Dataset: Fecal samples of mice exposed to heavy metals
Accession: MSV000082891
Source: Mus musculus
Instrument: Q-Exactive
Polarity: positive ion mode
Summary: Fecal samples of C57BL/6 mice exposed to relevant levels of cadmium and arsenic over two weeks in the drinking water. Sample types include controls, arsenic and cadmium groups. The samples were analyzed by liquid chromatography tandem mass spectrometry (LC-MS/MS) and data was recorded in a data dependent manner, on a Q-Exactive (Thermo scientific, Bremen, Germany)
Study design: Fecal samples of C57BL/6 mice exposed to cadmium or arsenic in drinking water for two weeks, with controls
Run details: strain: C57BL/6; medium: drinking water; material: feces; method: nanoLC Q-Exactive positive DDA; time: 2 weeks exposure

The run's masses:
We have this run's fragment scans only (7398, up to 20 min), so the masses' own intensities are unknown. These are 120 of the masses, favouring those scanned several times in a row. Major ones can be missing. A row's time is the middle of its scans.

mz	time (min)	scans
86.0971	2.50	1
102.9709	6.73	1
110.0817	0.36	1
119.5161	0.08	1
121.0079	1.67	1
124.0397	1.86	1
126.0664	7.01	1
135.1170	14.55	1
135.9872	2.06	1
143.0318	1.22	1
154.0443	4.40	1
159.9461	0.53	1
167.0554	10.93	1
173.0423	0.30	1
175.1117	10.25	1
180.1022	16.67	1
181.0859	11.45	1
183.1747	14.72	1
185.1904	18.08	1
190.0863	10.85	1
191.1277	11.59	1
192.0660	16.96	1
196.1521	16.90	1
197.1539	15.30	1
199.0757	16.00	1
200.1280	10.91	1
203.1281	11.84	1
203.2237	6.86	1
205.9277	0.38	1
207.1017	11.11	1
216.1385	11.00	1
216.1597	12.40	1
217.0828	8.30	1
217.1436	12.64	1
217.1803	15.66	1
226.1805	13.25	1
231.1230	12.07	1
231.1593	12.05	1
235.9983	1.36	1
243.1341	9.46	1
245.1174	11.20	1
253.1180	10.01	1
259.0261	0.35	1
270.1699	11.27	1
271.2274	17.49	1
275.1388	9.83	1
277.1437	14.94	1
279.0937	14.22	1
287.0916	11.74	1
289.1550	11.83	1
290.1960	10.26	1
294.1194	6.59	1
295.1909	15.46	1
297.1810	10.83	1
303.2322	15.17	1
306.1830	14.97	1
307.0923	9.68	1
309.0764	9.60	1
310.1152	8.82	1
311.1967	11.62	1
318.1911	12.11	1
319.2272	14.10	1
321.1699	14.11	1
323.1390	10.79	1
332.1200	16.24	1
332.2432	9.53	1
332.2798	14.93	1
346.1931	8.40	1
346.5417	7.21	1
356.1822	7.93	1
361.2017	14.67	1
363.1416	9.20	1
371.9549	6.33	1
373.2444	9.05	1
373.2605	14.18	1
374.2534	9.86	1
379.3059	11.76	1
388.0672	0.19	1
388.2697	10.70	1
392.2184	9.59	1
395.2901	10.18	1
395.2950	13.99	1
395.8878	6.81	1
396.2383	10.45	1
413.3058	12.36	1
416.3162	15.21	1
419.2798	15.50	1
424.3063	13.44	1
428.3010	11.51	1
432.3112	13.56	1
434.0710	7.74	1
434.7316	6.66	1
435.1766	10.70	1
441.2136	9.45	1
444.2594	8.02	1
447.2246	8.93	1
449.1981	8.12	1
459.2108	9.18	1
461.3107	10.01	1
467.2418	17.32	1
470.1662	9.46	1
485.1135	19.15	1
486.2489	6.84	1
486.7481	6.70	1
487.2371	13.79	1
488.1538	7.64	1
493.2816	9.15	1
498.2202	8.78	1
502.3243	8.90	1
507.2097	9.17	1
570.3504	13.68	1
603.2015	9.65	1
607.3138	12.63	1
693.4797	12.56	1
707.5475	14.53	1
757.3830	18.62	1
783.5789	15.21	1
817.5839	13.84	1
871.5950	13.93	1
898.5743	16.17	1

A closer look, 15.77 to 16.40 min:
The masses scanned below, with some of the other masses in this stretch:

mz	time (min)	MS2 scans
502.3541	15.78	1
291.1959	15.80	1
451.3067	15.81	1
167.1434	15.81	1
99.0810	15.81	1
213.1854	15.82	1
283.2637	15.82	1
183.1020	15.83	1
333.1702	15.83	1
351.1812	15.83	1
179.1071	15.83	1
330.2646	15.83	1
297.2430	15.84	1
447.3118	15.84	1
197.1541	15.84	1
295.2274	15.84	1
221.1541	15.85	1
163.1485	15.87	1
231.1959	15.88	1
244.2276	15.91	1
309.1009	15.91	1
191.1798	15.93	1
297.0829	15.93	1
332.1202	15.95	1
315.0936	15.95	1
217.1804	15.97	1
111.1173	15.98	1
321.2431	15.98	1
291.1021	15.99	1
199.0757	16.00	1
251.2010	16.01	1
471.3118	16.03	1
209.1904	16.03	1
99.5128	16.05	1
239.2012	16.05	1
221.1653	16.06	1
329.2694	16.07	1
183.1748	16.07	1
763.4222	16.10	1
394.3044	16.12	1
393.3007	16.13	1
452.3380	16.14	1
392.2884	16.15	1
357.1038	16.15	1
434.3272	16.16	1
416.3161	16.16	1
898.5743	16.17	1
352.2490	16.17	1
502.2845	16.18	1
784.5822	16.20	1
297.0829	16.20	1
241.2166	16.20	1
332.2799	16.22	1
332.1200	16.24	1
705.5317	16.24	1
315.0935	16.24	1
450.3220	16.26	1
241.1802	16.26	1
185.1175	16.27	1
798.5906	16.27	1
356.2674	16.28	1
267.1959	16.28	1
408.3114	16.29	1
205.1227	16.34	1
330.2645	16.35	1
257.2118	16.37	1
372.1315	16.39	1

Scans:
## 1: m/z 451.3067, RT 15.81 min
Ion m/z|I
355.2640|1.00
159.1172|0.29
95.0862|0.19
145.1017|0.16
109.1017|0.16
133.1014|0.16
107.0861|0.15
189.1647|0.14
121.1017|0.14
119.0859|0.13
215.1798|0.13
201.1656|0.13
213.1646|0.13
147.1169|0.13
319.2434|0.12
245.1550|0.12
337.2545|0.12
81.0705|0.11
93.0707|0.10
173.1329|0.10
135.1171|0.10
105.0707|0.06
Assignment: Ion C26H43O6+, likely [M+H]+ of C26H42O6; structure open. Estimated probability 0.92. Likely class: Steroids and steroid derivatives.
Assigned peaks: 81.0705 C6H9+ | 93.0707 C7H9+ | 95.0862 C7H11+ | 105.0707 C8H9+ | 107.0861 C8H11+ | 109.1017 C8H13+ | 119.0859 C9H11+ | 121.1017 C9H13+ | 133.1014 C10H13+ | 135.1171 C10H15+ | 145.1017 C11H13+ | 147.1169 C11H15+ | 159.1172 C12H15+ | 173.1329 C13H17+ | 189.1647 C14H21+ | 201.1656 C15H21+ | 213.1646 C16H21+ | 215.1798 C16H23+ | 245.1550 C16H21O2+ | 319.2434 C24H31+ | 337.2545 C24H33O+ | 355.2640 C24H35O2+

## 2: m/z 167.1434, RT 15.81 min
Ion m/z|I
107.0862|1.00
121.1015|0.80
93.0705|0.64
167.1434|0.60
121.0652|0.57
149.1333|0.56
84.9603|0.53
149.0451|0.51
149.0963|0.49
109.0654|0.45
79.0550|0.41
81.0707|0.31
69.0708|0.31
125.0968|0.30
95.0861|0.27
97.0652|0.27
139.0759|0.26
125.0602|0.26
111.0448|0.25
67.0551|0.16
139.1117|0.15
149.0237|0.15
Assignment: The ion is C11H19O+. Estimated probability 1.00.
Assigned peaks: 67.0551 C5H7+ (loss of C6H12O) | 69.0708 C5H9+ (loss of C6H10O) | 79.0550 C6H7+ (loss of C5H12O) | 81.0707 C6H9+ (loss of C5H10O) | 93.0705 C7H9+ (loss of C4H10O) | 95.0861 C7H11+ (loss of C4H8O) | 97.0652 C6H9O+ (loss of C5H10) | 107.0862 C8H11+ (loss of C3H8O) | 109.0654 C7H9O+ (loss of C4H10) | 121.1015 C9H13+ (loss of C2H6O) | 125.0968 C8H13O+ (loss of C3H6) | 139.1117 C9H15O+ (loss of C2H4) | 149.1333 C11H17+ (loss of H2O) | 167.1434 C11H19O+ (precursor)

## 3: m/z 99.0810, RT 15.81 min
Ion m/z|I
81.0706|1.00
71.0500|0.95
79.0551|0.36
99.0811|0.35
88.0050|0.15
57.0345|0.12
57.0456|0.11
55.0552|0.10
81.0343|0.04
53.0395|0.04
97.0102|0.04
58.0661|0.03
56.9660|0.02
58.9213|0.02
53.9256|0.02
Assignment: The ion is C6H11O+. Estimated probability 1.00. Likely class: Organooxygen compounds.
Assigned peaks: 53.0395 C4H5+ (loss of C2H6O) | 55.0552 C4H7+ (loss of C2H4O) | 57.0345 C3H5O+ (loss of C3H6) | 71.0500 C4H7O+ (loss of C2H4) | 81.0706 C6H9+ (loss of H2O) | 99.0811 C6H11O+ (precursor)

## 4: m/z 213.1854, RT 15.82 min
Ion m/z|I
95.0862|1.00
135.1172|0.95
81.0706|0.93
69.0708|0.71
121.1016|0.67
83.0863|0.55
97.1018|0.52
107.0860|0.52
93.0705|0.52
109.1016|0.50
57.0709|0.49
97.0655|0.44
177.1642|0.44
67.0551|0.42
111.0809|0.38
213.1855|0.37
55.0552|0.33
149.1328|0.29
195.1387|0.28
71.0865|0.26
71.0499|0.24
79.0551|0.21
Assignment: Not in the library, but it fragments like FA 14:1 offset by -14.0157 = -CH2. 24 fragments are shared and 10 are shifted. Likely C13H24O2, observed as [M+H]+. Likely change: one CH2 fewer (demethylated form or lower homolog). The scaffold is a hypothesis.
Assigned peaks: 55.0552 C4H7+ (loss of C9H18O2) | 57.0709 C4H9+ (loss of C9H16O2) | 67.0551 C5H7+ (loss of C8H18O2) | 69.0708 C5H9+ (loss of C8H16O2) | 71.0499 C4H7O+ (loss of C9H18O) | 71.0865 C5H11+ (loss of C8H14O2) | 79.0551 C6H7+ | 81.0706 C6H9+ (loss of C7H16O2) | 83.0863 C6H11+ (loss of C7H14O2) | 93.0705 C7H9+ | 95.0862 C7H11+ (loss of C6H14O2) | 97.0655 C6H9O+ (loss of C7H16O) | 97.1018 C7H13+ (loss of C6H12O2) | 107.0860 C8H11+ | 109.1016 C8H13+ (loss of C5H12O2) | 111.0809 C7H11O+ (loss of C6H14O) | 135.1172 C10H15+ | 149.1328 C11H17+ | 177.1642 C13H21+ (loss of 2 H2O) | 213.1855 C13H25O2+ (precursor)

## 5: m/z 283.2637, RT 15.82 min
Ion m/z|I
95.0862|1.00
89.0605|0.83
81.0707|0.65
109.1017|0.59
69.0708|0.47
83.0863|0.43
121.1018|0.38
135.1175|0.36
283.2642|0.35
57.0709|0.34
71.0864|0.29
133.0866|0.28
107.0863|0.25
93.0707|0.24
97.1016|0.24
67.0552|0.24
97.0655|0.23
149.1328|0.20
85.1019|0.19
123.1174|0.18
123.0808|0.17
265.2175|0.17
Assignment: Ion C18H35O2+, likely [M+H]+ of C18H34O2; structure open. Estimated probability 0.81.
Assigned peaks: 57.0709 C4H9+ | 67.0552 C5H7+ | 69.0708 C5H9+ | 71.0864 C5H11+ | 81.0707 C6H9+ | 83.0863 C6H11+ | 85.1019 C6H13+ (loss of C12H22O2) | 93.0707 C7H9+ | 95.0862 C7H11+ (loss of C11H24O2) | 97.0655 C6H9O+ (loss of C12H26O) | 97.1016 C7H13+ (loss of C11H22O2) | 107.0863 C8H11+ | 109.1017 C8H13+ (loss of C10H22O2) | 121.1018 C9H13+ | 123.0808 C8H11O+ | 123.1174 C9H15+ (loss of C9H20O2) | 135.1175 C10H15+ | 149.1328 C11H17+ | 283.2642 C18H35O2+ (precursor)

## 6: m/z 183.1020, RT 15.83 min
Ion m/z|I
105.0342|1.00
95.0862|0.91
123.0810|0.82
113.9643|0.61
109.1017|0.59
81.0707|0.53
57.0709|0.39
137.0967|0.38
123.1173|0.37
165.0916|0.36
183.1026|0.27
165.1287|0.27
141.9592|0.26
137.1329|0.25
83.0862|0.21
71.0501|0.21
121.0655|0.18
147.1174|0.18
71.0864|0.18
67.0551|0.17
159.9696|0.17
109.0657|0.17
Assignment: Ion C10H15O3+, likely [M+H]+ of C10H14O3; structure open. Estimated probability 0.97.
Assigned peaks: 57.0709 C4H9+ (loss of C6H6O3) | 67.0551 C5H7+ (loss of C5H8O3) | 71.0501 C4H7O+ (loss of C6H8O2) | 71.0864 C5H11+ (loss of C5H4O3) | 81.0707 C6H9+ (loss of C4H6O3) | 83.0862 C6H11+ (loss of C4H4O3) | 95.0862 C7H11+ (loss of C3H4O3) | 105.0342 C7H5O+ | 109.0657 C7H9O+ (loss of C3H6O2) | 109.1017 C8H13+ (loss of C2H2O3) | 121.0655 C8H9O+ (loss of C2H6O2) | 123.0810 C8H11O+ (loss of C2H4O2) | 137.0967 C9H13O+ (loss of CH2O2) | 165.0916 C10H13O2+ (loss of H2O) | 183.1026 C10H15O3+ (precursor)

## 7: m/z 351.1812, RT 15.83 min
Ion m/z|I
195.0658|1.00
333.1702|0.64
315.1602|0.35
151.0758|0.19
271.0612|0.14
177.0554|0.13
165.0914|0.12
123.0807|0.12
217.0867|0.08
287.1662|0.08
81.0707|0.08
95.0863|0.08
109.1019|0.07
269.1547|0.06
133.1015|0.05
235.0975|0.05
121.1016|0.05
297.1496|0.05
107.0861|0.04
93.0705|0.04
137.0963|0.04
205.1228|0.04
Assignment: Ion C19H27O6+, likely [M+H]+ of C19H26O6; structure open. Estimated probability 0.87.
Assigned peaks: 81.0707 C6H9+ | 95.0863 C7H11+ | 107.0861 C8H11+ | 109.1019 C8H13+ | 121.1016 C9H13+ | 123.0807 C8H11O+ | 133.1015 C10H13+ | 151.0758 C9H11O2+ | 165.0914 C10H13O2+ (loss of C9H14O4) | 177.0554 C10H9O3+ (loss of C9H18O3) | 195.0658 C10H11O4+ (loss of C9H16O2) | 217.0867 C13H13O3+ (loss of C6H14O3) | 235.0975 C13H15O4+ (loss of C6H12O2) | 269.1547 C18H21O2+ | 287.1662 C18H23O3+ (loss of CH2O2 + H2O) | 297.1496 C19H21O3+ (loss of 3 H2O) | 315.1602 C19H23O4+ (loss of 2 H2O) | 333.1702 C19H25O5+ (loss of H2O)

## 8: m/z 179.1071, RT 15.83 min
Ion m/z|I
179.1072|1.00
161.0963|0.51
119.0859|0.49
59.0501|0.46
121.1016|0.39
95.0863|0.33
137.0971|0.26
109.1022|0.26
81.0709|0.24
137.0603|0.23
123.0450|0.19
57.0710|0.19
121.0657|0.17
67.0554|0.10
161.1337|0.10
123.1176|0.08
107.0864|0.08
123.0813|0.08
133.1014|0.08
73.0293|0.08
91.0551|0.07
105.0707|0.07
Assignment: The ion is C11H15O2+. Estimated probability 1.00.
Assigned peaks: 57.0710 C4H9+ (loss of C7H6O2) | 59.0501 C3H7O+ (loss of C8H8O) | 67.0554 C5H7+ (loss of C6H8O2) | 73.0293 C3H5O2+ (loss of C8H10) | 81.0709 C6H9+ (loss of C5H6O2) | 91.0551 C7H7+ (loss of C4H8O2) | 95.0863 C7H11+ (loss of C4H4O2) | 105.0707 C8H9+ (loss of C3H6O2) | 107.0864 C8H11+ (loss of C3H4O2) | 109.1022 C8H13+ (loss of C3H2O2) | 119.0859 C9H11+ (loss of C2H4O2) | 121.0657 C8H9O+ (loss of C3H6O) | 121.1016 C9H13+ (loss of C2H2O2) | 123.0450 C7H7O2+ (loss of C4H8) | 123.0813 C8H11O+ (loss of C3H4O) | 123.1176 C9H15+ (loss of C2O2) | 133.1014 C10H13+ (loss of CH2O2) | 137.0603 C8H9O2+ (loss of C3H6) | 137.0971 C9H13O+ (loss of C2H2O) | 161.0963 C11H13O+ (loss of H2O) | 179.1072 C11H15O2+ (precursor)

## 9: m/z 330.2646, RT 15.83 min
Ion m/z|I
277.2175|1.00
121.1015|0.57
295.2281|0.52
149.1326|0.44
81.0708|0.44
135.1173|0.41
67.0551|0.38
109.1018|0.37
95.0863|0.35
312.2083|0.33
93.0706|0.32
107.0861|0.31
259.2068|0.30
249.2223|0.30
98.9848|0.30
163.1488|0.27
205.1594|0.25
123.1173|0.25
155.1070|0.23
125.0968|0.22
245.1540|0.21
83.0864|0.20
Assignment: Ion C18H36NO4+, likely [M+NH4]+ of C18H32O4; structure open. Estimated probability 1.00.
Assigned peaks: 67.0551 C5H7+ | 81.0708 C6H9+ | 83.0864 C6H11+ | 93.0706 C7H9+ | 95.0863 C7H11+ | 107.0861 C8H11+ | 109.1018 C8H13+ | 121.1015 C9H13+ | 123.1173 C9H15+ | 125.0968 C8H13O+ | 135.1173 C10H15+ | 149.1326 C11H17+ | 155.1070 C9H15O2+ (loss of C9H21NO2) | 163.1488 C12H19+ | 249.2223 C17H29O+ | 259.2068 C18H27O+ | 277.2175 C18H29O2+ (loss of 2 H2O + NH3) | 295.2281 C18H31O3+ (loss of H2O + NH3)

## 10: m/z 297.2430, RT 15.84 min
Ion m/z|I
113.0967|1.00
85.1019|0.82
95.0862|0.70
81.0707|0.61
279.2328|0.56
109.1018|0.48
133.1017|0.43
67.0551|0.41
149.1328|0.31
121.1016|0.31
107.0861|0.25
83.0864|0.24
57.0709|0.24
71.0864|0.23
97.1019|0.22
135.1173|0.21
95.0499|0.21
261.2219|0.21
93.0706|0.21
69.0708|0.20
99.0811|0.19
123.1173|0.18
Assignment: The ion is C18H33O3+. Estimated probability 1.00.
Assigned peaks: 57.0709 C4H9+ | 67.0551 C5H7+ | 69.0708 C5H9+ | 71.0864 C5H11+ | 81.0707 C6H9+ | 83.0864 C6H11+ | 85.1019 C6H13+ | 93.0706 C7H9+ | 95.0499 C6H7O+ | 95.0862 C7H11+ | 97.1019 C7H13+ | 99.0811 C6H11O+ (loss of C12H22O2) | 107.0861 C8H11+ (loss of C10H22O3) | 109.1018 C8H13+ (loss of C10H20O3) | 113.0967 C7H13O+ (loss of C11H20O2) | 121.1016 C9H13+ (loss of C9H20O3) | 123.1173 C9H15+ (loss of C9H18O3) | 133.1017 C10H13+ | 135.1173 C10H15+ (loss of C8H18O3) | 149.1328 C11H17+ (loss of C7H16O3) | 261.2219 C18H29O+ (loss of 2 H2O) | 279.2328 C18H31O2+ (loss of H2O)

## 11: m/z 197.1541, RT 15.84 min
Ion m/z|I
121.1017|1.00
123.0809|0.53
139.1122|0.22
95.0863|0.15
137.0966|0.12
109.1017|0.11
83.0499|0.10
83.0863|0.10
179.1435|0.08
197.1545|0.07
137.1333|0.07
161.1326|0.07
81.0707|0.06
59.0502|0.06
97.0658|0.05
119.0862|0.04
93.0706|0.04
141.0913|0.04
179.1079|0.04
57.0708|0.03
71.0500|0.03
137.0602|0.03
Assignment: Ion C12H21O2+, likely [M+H]+ of C12H20O2; structure open. Estimated probability 0.77.
Assigned peaks: 59.0502 C3H7O+ (loss of C9H14O) | 81.0707 C6H9+ (loss of C6H12O2) | 83.0499 C5H7O+ (loss of C7H14O) | 83.0863 C6H11+ (loss of C6H10O2) | 95.0863 C7H11+ (loss of C5H10O2) | 97.0658 C6H9O+ (loss of C6H12O) | 109.1017 C8H13+ (loss of C4H8O2) | 119.0862 C9H11+ | 121.1017 C9H13+ (loss of C3H8O2) | 123.0809 C8H11O+ (loss of C4H10O) | 137.0966 C9H13O+ (loss of C3H8O) | 137.1333 C10H17+ (loss of C2H4O2) | 139.1122 C9H15O+ (loss of C3H6O) | 161.1326 C12H17+ (loss of 2 H2O) | 179.1435 C12H19O+ (loss of H2O) | 197.1545 C12H21O2+ (precursor)

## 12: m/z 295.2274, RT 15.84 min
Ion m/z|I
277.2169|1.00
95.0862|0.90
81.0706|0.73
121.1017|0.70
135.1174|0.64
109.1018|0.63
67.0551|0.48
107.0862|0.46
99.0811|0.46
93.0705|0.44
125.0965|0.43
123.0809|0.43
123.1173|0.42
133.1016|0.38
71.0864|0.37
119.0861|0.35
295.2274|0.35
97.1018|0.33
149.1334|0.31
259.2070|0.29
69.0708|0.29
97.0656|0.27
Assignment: The ion is C18H31O3+. Estimated probability 1.00.
Assigned peaks: 67.0551 C5H7+ | 69.0708 C5H9+ | 71.0864 C5H11+ | 81.0706 C6H9+ | 93.0705 C7H9+ | 95.0862 C7H11+ | 97.0656 C6H9O+ (loss of C12H22O2) | 97.1018 C7H13+ (loss of C11H18O3) | 99.0811 C6H11O+ (loss of C12H20O2) | 107.0862 C8H11+ (loss of C10H20O3) | 109.1018 C8H13+ (loss of C10H18O3) | 119.0861 C9H11+ (loss of C9H20O3) | 121.1017 C9H13+ (loss of C9H18O3) | 123.0809 C8H11O+ (loss of C10H20O2) | 123.1173 C9H15+ (loss of C9H16O3) | 125.0965 C8H13O+ (loss of C10H18O2) | 133.1016 C10H13+ (loss of C8H18O3) | 135.1174 C10H15+ (loss of C8H16O3) | 149.1334 C11H17+ (loss of C7H14O3) | 259.2070 C18H27O+ (loss of 2 H2O) | 277.2169 C18H29O2+ (loss of H2O) | 295.2274 C18H31O3+ (precursor)

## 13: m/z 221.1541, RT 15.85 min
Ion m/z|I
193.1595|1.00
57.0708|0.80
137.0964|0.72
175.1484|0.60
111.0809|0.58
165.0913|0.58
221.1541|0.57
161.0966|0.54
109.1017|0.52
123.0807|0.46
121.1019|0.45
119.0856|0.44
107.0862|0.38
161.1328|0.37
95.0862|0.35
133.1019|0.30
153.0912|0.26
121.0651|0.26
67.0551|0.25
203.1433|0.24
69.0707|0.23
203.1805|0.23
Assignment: The ion is C14H21O2+. Estimated probability 1.00.
Assigned peaks: 57.0708 C4H9+ (loss of C10H12O2) | 67.0551 C5H7+ (loss of C9H14O2) | 69.0707 C5H9+ (loss of C9H12O2) | 95.0862 C7H11+ (loss of C7H10O2) | 107.0862 C8H11+ (loss of C6H10O2) | 109.1017 C8H13+ (loss of C6H8O2) | 111.0809 C7H11O+ (loss of C7H10O) | 119.0856 C9H11+ (loss of C5H10O2) | 121.0651 C8H9O+ (loss of C6H12O) | 121.1019 C9H13+ (loss of C5H8O2) | 123.0807 C8H11O+ (loss of C6H10O) | 133.1019 C10H13+ (loss of C4H8O2) | 137.0964 C9H13O+ (loss of C5H8O) | 153.0912 C9H13O2+ (loss of C5H8) | 161.0966 C11H13O+ (loss of C3H8O) | 161.1328 C12H17+ (loss of C2H4O2) | 165.0913 C10H13O2+ (loss of C4H8) | 175.1484 C13H19+ (loss of CH2O2) | 193.1595 C13H21O+ (loss of CO) | 203.1433 C14H19O+ (loss of H2O) | 221.1541 C14H21O2+ (precursor)

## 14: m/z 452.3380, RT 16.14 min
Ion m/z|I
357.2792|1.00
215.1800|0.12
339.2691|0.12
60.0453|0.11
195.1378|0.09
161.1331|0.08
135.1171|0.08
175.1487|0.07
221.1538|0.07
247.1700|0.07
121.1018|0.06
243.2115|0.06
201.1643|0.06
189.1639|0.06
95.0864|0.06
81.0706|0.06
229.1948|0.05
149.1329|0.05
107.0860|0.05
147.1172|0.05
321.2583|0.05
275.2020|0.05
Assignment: The ion is C26H46NO5+. Estimated probability 0.99. Likely class: Steroids and steroid derivatives.
Assigned peaks: 81.0706 C6H9+ | 95.0864 C7H11+ | 107.0860 C8H11+ | 121.1018 C9H13+ | 135.1171 C10H15+ | 147.1172 C11H15+ | 149.1329 C11H17+ | 161.1331 C12H17+ | 175.1487 C13H19+ | 189.1639 C14H21+ | 201.1643 C15H21+ | 215.1800 C16H23+ | 221.1538 C14H21O2+ | 243.2115 C18H27+ | 247.1700 C16H23O2+ | 275.2020 C18H27O2+ (loss of C8H19NO3) | 321.2583 C24H33+ | 339.2691 C24H35O+ | 357.2792 C24H37O2+

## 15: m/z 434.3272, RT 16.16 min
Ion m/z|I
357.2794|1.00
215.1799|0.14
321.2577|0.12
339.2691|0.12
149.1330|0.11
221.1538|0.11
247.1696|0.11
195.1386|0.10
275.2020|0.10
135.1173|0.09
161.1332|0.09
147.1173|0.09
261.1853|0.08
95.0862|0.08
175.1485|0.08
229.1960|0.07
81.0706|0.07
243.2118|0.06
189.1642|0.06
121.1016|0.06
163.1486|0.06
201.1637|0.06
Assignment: Ion formula probably C26H44NO4+. Estimated probability 0.53.
Assigned peaks: 81.0706 C6H9+ | 95.0862 C7H11+ | 121.1016 C9H13+ | 135.1173 C10H15+ | 147.1173 C11H15+ | 149.1330 C11H17+ | 161.1332 C12H17+ | 163.1486 C12H19+ | 175.1485 C13H19+ | 189.1642 C14H21+ | 195.1386 C12H19O2+ | 201.1637 C15H21+ | 215.1799 C16H23+ | 221.1538 C14H21O2+ | 229.1960 C17H25+ | 243.2118 C18H27+ (loss of C8H17NO4) | 247.1696 C16H23O2+ (loss of C10H21NO2) | 261.1853 C17H25O2+ (loss of C9H19NO2) | 275.2020 C18H27O2+ (loss of C8H17NO2) | 321.2577 C24H33+ | 339.2691 C24H35O+ | 357.2794 C24H37O2+ (loss of C2H7NO2)

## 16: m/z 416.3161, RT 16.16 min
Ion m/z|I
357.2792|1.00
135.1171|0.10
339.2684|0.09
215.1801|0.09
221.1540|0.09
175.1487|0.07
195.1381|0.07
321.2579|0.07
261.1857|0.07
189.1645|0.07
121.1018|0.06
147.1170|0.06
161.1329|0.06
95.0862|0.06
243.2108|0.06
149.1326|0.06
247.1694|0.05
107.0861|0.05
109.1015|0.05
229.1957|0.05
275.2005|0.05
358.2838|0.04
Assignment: The ion is C26H42NO3+. Estimated probability 0.96. Likely class: Steroids and steroid derivatives.
Assigned peaks: 95.0862 C7H11+ | 107.0861 C8H11+ | 109.1015 C8H13+ | 121.1018 C9H13+ | 135.1171 C10H15+ | 147.1170 C11H15+ | 149.1326 C11H17+ | 161.1329 C12H17+ | 175.1487 C13H19+ | 189.1645 C14H21+ | 195.1381 C12H19O2+ | 215.1801 C16H23+ | 221.1540 C14H21O2+ (loss of C12H21NO) | 229.1957 C17H25+ (loss of C9H17NO3) | 243.2108 C18H27+ (loss of C8H15NO3) | 247.1694 C16H23O2+ (loss of C10H19NO) | 261.1857 C17H25O2+ (loss of C9H17NO) | 275.2005 C18H27O2+ (loss of C8H15NO) | 321.2579 C24H33+ | 339.2684 C24H35O+ (loss of C2H7NO2) | 357.2792 C24H37O2+ (loss of C2H5NO)

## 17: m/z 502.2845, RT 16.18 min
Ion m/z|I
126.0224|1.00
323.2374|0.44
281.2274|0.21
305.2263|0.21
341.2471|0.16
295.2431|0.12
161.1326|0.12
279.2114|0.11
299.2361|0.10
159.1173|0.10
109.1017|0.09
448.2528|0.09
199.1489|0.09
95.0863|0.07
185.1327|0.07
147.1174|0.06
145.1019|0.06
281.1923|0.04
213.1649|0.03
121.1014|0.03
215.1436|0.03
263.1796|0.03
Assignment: Ion C25H44NO7S+, likely [M+H]+ of C25H43NO7S; structure open. Estimated probability 0.96. Likely class: Steroids and steroid derivatives.
Ranked candidates for C25H43NO7S [M+H]+: CC(CC(=O)NCCS(=O)(=O)O)C1CCC2C3C(O)C(O)C4CC(O)CCC4(C)C3CCC12C (in silico) (12%) | something else (88%)
Assigned peaks: 95.0863 C7H11+ | 109.1017 C8H13+ | 126.0224 C2H8NO3S+ | 145.1019 C11H13+ | 147.1174 C11H15+ | 159.1173 C12H15+ | 161.1326 C12H17+ | 185.1327 C14H17+ | 199.1489 C15H19+ | 295.2431 C22H31+ | 305.2263 C23H29+ | 323.2374 C23H31O+ | 448.2528 C25H38NO4S+ (loss of 3 H2O)

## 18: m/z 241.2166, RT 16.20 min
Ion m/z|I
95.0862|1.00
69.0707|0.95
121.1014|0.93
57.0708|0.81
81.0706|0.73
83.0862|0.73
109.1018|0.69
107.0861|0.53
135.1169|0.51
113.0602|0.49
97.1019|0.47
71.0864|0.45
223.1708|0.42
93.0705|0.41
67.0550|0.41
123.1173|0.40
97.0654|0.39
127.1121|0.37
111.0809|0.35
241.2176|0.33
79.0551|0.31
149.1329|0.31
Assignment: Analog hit: FA 18:1 | [M+H]+ | delta -42.0470 | -C3H6. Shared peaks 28, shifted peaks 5. Likely C15H28O2, observed as [M+H]+. Likely change: C3H6 fewer (shorter chain). The link is tentative.
Assigned peaks: 57.0708 C4H9+ (loss of C11H20O2) | 67.0550 C5H7+ (loss of C10H22O2) | 69.0707 C5H9+ (loss of C10H20O2) | 71.0864 C5H11+ (loss of C10H18O2) | 79.0551 C6H7+ | 81.0706 C6H9+ (loss of C9H20O2) | 83.0862 C6H11+ (loss of C9H18O2) | 93.0705 C7H9+ | 95.0862 C7H11+ (loss of C8H18O2) | 97.0654 C6H9O+ (loss of C9H20O) | 97.1019 C7H13+ (loss of C8H16O2) | 107.0861 C8H11+ | 109.1018 C8H13+ (loss of C7H16O2) | 111.0809 C7H11O+ (loss of C8H18O) | 121.1014 C9H13+ | 123.1173 C9H15+ (loss of C6H14O2) | 127.1121 C8H15O+ (loss of C7H14O) | 241.2176 C15H29O2+ (precursor)

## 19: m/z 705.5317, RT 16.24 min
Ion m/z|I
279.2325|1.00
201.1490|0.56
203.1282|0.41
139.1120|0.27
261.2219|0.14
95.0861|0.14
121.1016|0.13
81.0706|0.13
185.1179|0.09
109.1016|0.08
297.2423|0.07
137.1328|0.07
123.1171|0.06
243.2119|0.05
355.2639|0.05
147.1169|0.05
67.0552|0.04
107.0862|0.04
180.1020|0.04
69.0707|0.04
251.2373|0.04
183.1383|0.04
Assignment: Tentative formulas, best first: C42H73O8+, score 0.85. The first would be C42H72O8 as [M+H]+. If C42H73O8+: assigned ions: 355.2639 C24H35O2+, 297.2423 C18H33O3+, 279.2325 C18H31O2+, 261.2219 C18H29O+, 243.2119 C18H27+, 203.1282 C10H19O4+, 201.1490 C11H21O3+, 185.1179 C10H17O3+, 147.1169 C11H15+, 139.1120 C9H15O+, 137.1328 C10H17+, 123.1171 C9H15+, 121.1016 C9H13+, 109.1016 C8H13+, 107.0862 C8H11+, 95.0861 C7H11+, 81.0706 C6H9+, 67.0552 C5H7+.

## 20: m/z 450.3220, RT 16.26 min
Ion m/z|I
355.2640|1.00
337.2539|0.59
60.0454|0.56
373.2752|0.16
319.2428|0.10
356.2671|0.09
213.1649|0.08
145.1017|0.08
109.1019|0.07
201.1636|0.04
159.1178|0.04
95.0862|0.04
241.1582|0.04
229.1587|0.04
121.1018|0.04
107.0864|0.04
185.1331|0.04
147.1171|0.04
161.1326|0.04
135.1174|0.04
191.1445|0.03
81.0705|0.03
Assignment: Ion formula probably C26H44NO5+. Estimated probability 0.78. Likely class: Steroids and steroid derivatives.
Assigned peaks: 95.0862 C7H11+ | 109.1019 C8H13+ | 145.1017 C11H13+ | 159.1178 C12H15+ | 213.1649 C16H21+ | 319.2428 C24H31+ | 337.2539 C24H33O+ | 355.2640 C24H35O2+ | 373.2752 C24H37O3+ (loss of C2H7NO2)

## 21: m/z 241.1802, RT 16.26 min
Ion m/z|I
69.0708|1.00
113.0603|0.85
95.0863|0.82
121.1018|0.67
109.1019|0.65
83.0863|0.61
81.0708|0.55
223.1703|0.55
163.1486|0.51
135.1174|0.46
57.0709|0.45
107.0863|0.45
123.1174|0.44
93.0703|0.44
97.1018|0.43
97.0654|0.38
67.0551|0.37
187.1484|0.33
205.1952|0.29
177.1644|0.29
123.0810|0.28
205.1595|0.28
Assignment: Level 3: related to the [M+H-H2O]+ ion of 12-Hydroxy lauric acid, O=C(O)CCCCCCCCCCCO, with +C2H2O (+42.0106 Da). 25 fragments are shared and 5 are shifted. Ion formula C14H25O3+. The scaffold is a hypothesis.
Assigned peaks: 57.0709 C4H9+ (loss of C10H16O3) | 67.0551 C5H7+ (loss of C9H18O3) | 69.0708 C5H9+ (loss of C9H16O3) | 81.0708 C6H9+ (loss of C8H16O3) | 83.0863 C6H11+ (loss of C8H14O3) | 93.0703 C7H9+ (loss of C7H16O3) | 95.0863 C7H11+ (loss of C7H14O3) | 97.0654 C6H9O+ (loss of C8H16O2) | 97.1018 C7H13+ (loss of C7H12O3) | 107.0863 C8H11+ (loss of C6H14O3) | 109.1019 C8H13+ (loss of C6H12O3) | 113.0603 C6H9O2+ (loss of C8H16O) | 121.1018 C9H13+ (loss of C5H12O3) | 123.0810 C8H11O+ (loss of C6H14O2) | 123.1174 C9H15+ (loss of C5H10O3) | 135.1174 C10H15+ (loss of C4H10O3) | 163.1486 C12H19+ (loss of C2H6O3) | 205.1595 C14H21O+ (loss of 2 H2O) | 223.1703 C14H23O2+ (loss of H2O)

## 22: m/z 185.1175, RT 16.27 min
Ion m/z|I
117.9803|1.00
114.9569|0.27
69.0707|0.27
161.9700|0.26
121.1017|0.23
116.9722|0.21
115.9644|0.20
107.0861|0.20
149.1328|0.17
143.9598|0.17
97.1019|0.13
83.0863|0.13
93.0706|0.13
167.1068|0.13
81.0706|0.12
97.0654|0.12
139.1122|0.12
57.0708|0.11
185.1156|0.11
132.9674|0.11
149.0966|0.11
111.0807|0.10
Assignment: Ion C10H17O3+, likely [M+H]+ of C10H16O3; structure open. Some main peaks are unassigned, so the spectrum may be mixed.

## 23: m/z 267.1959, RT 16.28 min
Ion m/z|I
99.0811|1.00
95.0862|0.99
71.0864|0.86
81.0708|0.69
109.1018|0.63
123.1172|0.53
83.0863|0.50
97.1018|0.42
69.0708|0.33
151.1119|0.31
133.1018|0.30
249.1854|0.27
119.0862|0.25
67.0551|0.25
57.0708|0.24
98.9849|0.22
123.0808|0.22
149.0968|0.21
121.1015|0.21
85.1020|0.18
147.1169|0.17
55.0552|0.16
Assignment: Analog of FA 18:2;O; mass difference -30.0470, -C2H6. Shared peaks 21, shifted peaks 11. Formula C16H26O3, [M+H]+. The scaffold is a hypothesis.
Assigned peaks: 55.0552 C4H7+ | 57.0708 C4H9+ | 67.0551 C5H7+ | 69.0708 C5H9+ (loss of C11H18O3) | 71.0864 C5H11+ (loss of C11H16O3) | 81.0708 C6H9+ (loss of C10H18O3) | 83.0863 C6H11+ (loss of C10H16O3) | 95.0862 C7H11+ (loss of C9H16O3) | 97.1018 C7H13+ (loss of C9H14O3) | 99.0811 C6H11O+ (loss of C10H16O2) | 109.1018 C8H13+ (loss of C8H14O3) | 119.0862 C9H11+ (loss of C7H16O3) | 121.1015 C9H13+ (loss of C7H14O3) | 123.0808 C8H11O+ (loss of C8H16O2) | 123.1172 C9H15+ (loss of C7H12O3) | 133.1018 C10H13+ (loss of C6H14O3) | 147.1169 C11H15+ (loss of C5H12O3) | 151.1119 C10H15O+ (loss of C6H12O2) | 249.1854 C16H25O2+ (loss of H2O)

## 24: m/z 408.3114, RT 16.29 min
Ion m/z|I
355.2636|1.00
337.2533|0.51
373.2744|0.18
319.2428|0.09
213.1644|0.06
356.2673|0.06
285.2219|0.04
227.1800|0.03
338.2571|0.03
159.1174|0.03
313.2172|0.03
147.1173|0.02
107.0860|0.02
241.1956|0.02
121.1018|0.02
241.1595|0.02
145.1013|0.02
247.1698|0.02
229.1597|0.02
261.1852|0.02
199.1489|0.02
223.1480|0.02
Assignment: The ion is C24H42NO4+. Estimated probability 1.00. Likely class: Steroids and steroid derivatives.
Assigned peaks: 213.1644 C16H21+ | 319.2428 C24H31+ | 337.2533 C24H33O+ | 355.2636 C24H35O2+ (loss of 2 H2O + NH3) | 373.2744 C24H37O3+ (loss of H2O + NH3)

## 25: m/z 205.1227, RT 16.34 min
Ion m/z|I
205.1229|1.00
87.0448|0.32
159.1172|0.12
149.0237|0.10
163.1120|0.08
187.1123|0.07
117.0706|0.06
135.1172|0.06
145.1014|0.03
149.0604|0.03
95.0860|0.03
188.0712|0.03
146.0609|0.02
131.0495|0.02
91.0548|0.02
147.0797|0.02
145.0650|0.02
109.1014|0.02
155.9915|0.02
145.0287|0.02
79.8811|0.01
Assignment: The ion is C13H17O2+. Estimated probability 0.99.
Assigned peaks: 87.0448 C4H7O2+ (loss of C9H10) | 91.0548 C7H7+ (loss of C6H10O2) | 95.0860 C7H11+ (loss of C6H6O2) | 109.1014 C8H13+ (loss of C5H4O2) | 117.0706 C9H9+ (loss of C4H8O2) | 131.0495 C9H7O+ (loss of C4H10O) | 135.1172 C10H15+ (loss of C3H2O2) | 145.0650 C10H9O+ (loss of C3H8O) | 145.1014 C11H13+ (loss of C2H4O2) | 149.0604 C9H9O2+ (loss of C4H8) | 159.1172 C12H15+ (loss of CH2O2) | 163.1120 C11H15O+ (loss of C2H2O) | 187.1123 C13H15O+ (loss of H2O) | 205.1229 C13H17O2+ (precursor)

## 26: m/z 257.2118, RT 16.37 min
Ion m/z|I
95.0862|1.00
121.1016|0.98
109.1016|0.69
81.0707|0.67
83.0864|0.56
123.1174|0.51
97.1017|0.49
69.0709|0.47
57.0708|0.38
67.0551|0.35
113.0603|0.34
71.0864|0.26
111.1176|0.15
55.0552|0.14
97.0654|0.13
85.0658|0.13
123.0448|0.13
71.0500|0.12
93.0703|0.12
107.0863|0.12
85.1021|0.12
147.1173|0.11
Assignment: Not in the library, but it fragments like FA 16:1 offset by +1.9793 = +O -CH2. (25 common, 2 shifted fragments) Likely C15H28O3, observed as [M+H]+. The scaffold is a hypothesis.
Assigned peaks: 55.0552 C4H7+ | 57.0708 C4H9+ | 67.0551 C5H7+ (loss of C10H22O3) | 69.0709 C5H9+ (loss of C10H20O3) | 71.0500 C4H7O+ (loss of C11H22O2) | 71.0864 C5H11+ (loss of C10H18O3) | 81.0707 C6H9+ (loss of C9H20O3) | 83.0864 C6H11+ (loss of C9H18O3) | 85.0658 C5H9O+ (loss of C10H20O2) | 85.1021 C6H13+ (loss of C9H16O3) | 93.0703 C7H9+ | 95.0862 C7H11+ (loss of C8H18O3) | 97.0654 C6H9O+ (loss of C9H20O2) | 97.1017 C7H13+ (loss of C8H16O3) | 107.0863 C8H11+ | 109.1016 C8H13+ (loss of C7H16O3) | 111.1176 C8H15+ (loss of C7H14O3) | 113.0603 C6H9O2+ (loss of C9H20O) | 121.1016 C9H13+ | 123.1174 C9H15+ (loss of C6H14O3)

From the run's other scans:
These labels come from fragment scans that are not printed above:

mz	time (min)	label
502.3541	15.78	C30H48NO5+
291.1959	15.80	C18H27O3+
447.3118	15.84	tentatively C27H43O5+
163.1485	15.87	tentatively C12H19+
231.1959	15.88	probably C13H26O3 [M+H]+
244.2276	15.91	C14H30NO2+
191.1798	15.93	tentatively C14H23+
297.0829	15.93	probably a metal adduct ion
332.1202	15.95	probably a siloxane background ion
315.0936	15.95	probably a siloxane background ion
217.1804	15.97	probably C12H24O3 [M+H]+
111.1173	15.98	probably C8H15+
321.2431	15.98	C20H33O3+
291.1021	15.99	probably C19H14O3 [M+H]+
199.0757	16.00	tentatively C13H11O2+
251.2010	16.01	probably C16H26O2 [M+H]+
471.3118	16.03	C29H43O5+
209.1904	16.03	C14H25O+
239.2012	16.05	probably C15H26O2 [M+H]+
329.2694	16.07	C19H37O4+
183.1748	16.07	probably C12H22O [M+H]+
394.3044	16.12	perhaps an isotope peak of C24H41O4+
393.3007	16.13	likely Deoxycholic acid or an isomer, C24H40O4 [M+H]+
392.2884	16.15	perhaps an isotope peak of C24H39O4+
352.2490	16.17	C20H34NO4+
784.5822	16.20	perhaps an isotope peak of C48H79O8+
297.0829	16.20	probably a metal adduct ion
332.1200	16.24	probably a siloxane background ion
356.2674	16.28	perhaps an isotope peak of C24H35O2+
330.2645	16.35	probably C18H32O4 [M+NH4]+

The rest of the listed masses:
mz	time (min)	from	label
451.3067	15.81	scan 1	probably C26H42O6 [M+H]+
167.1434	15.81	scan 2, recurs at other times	C11H19O+ (perhaps background, or a peak's tail)
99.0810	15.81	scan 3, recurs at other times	C6H11O+ (perhaps background, or a peak's tail)
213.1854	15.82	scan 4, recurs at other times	probably C13H24O2 [M+H]+ (perhaps background, or a peak's tail)
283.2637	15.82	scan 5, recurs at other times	probably C18H34O2 [M+H]+ (perhaps background, or a peak's tail)
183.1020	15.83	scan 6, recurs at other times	probably C10H14O3 [M+H]+ (perhaps background, or a peak's tail)
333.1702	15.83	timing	probably [M+H-H2O]+ of the molecule that gives 351.1812 (C19H26O6)
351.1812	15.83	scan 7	probably C19H26O6 [M+H]+
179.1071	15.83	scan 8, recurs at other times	C11H15O2+ (perhaps background, or a peak's tail)
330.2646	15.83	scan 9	probably C18H32O4 [M+NH4]+
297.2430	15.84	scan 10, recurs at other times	C18H33O3+ (perhaps background, or a peak's tail)
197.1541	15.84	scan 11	probably C12H20O2 [M+H]+
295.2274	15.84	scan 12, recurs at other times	C18H31O3+ (perhaps background, or a peak's tail)
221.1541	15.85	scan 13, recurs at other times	C14H21O2+ (perhaps background, or a peak's tail)
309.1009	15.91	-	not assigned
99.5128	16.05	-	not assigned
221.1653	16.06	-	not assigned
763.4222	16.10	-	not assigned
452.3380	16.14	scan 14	C26H46NO5+
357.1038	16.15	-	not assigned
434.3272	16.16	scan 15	tentatively C26H44NO4+
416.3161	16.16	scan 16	C26H42NO3+
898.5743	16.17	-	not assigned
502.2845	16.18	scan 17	probably C25H43NO7S [M+H]+
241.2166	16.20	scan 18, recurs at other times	probably C15H28O2 [M+H]+ (perhaps background, or a peak's tail)
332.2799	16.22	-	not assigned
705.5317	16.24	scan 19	not assigned
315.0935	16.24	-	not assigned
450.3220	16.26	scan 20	tentatively C26H44NO5+
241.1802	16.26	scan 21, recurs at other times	C14H25O3+ (perhaps background, or a peak's tail)
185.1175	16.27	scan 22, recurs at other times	probably C10H16O3 [M+H]+ (the spectrum may be mixed) (perhaps background, or a peak's tail)
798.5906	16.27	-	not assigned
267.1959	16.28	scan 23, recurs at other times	probably C16H26O3 [M+H]+ (perhaps background, or a peak's tail)
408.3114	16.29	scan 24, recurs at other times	C24H42NO4+ (perhaps background, or a peak's tail)
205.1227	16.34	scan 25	C13H17O2+
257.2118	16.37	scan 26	probably C15H28O3 [M+H]+
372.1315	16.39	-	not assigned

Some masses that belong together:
- At 15.83 min, 2 masses probably come from one molecule, C19H26O6: 351.1812 [M+H]+ and 333.1702 [M+H-H2O]+.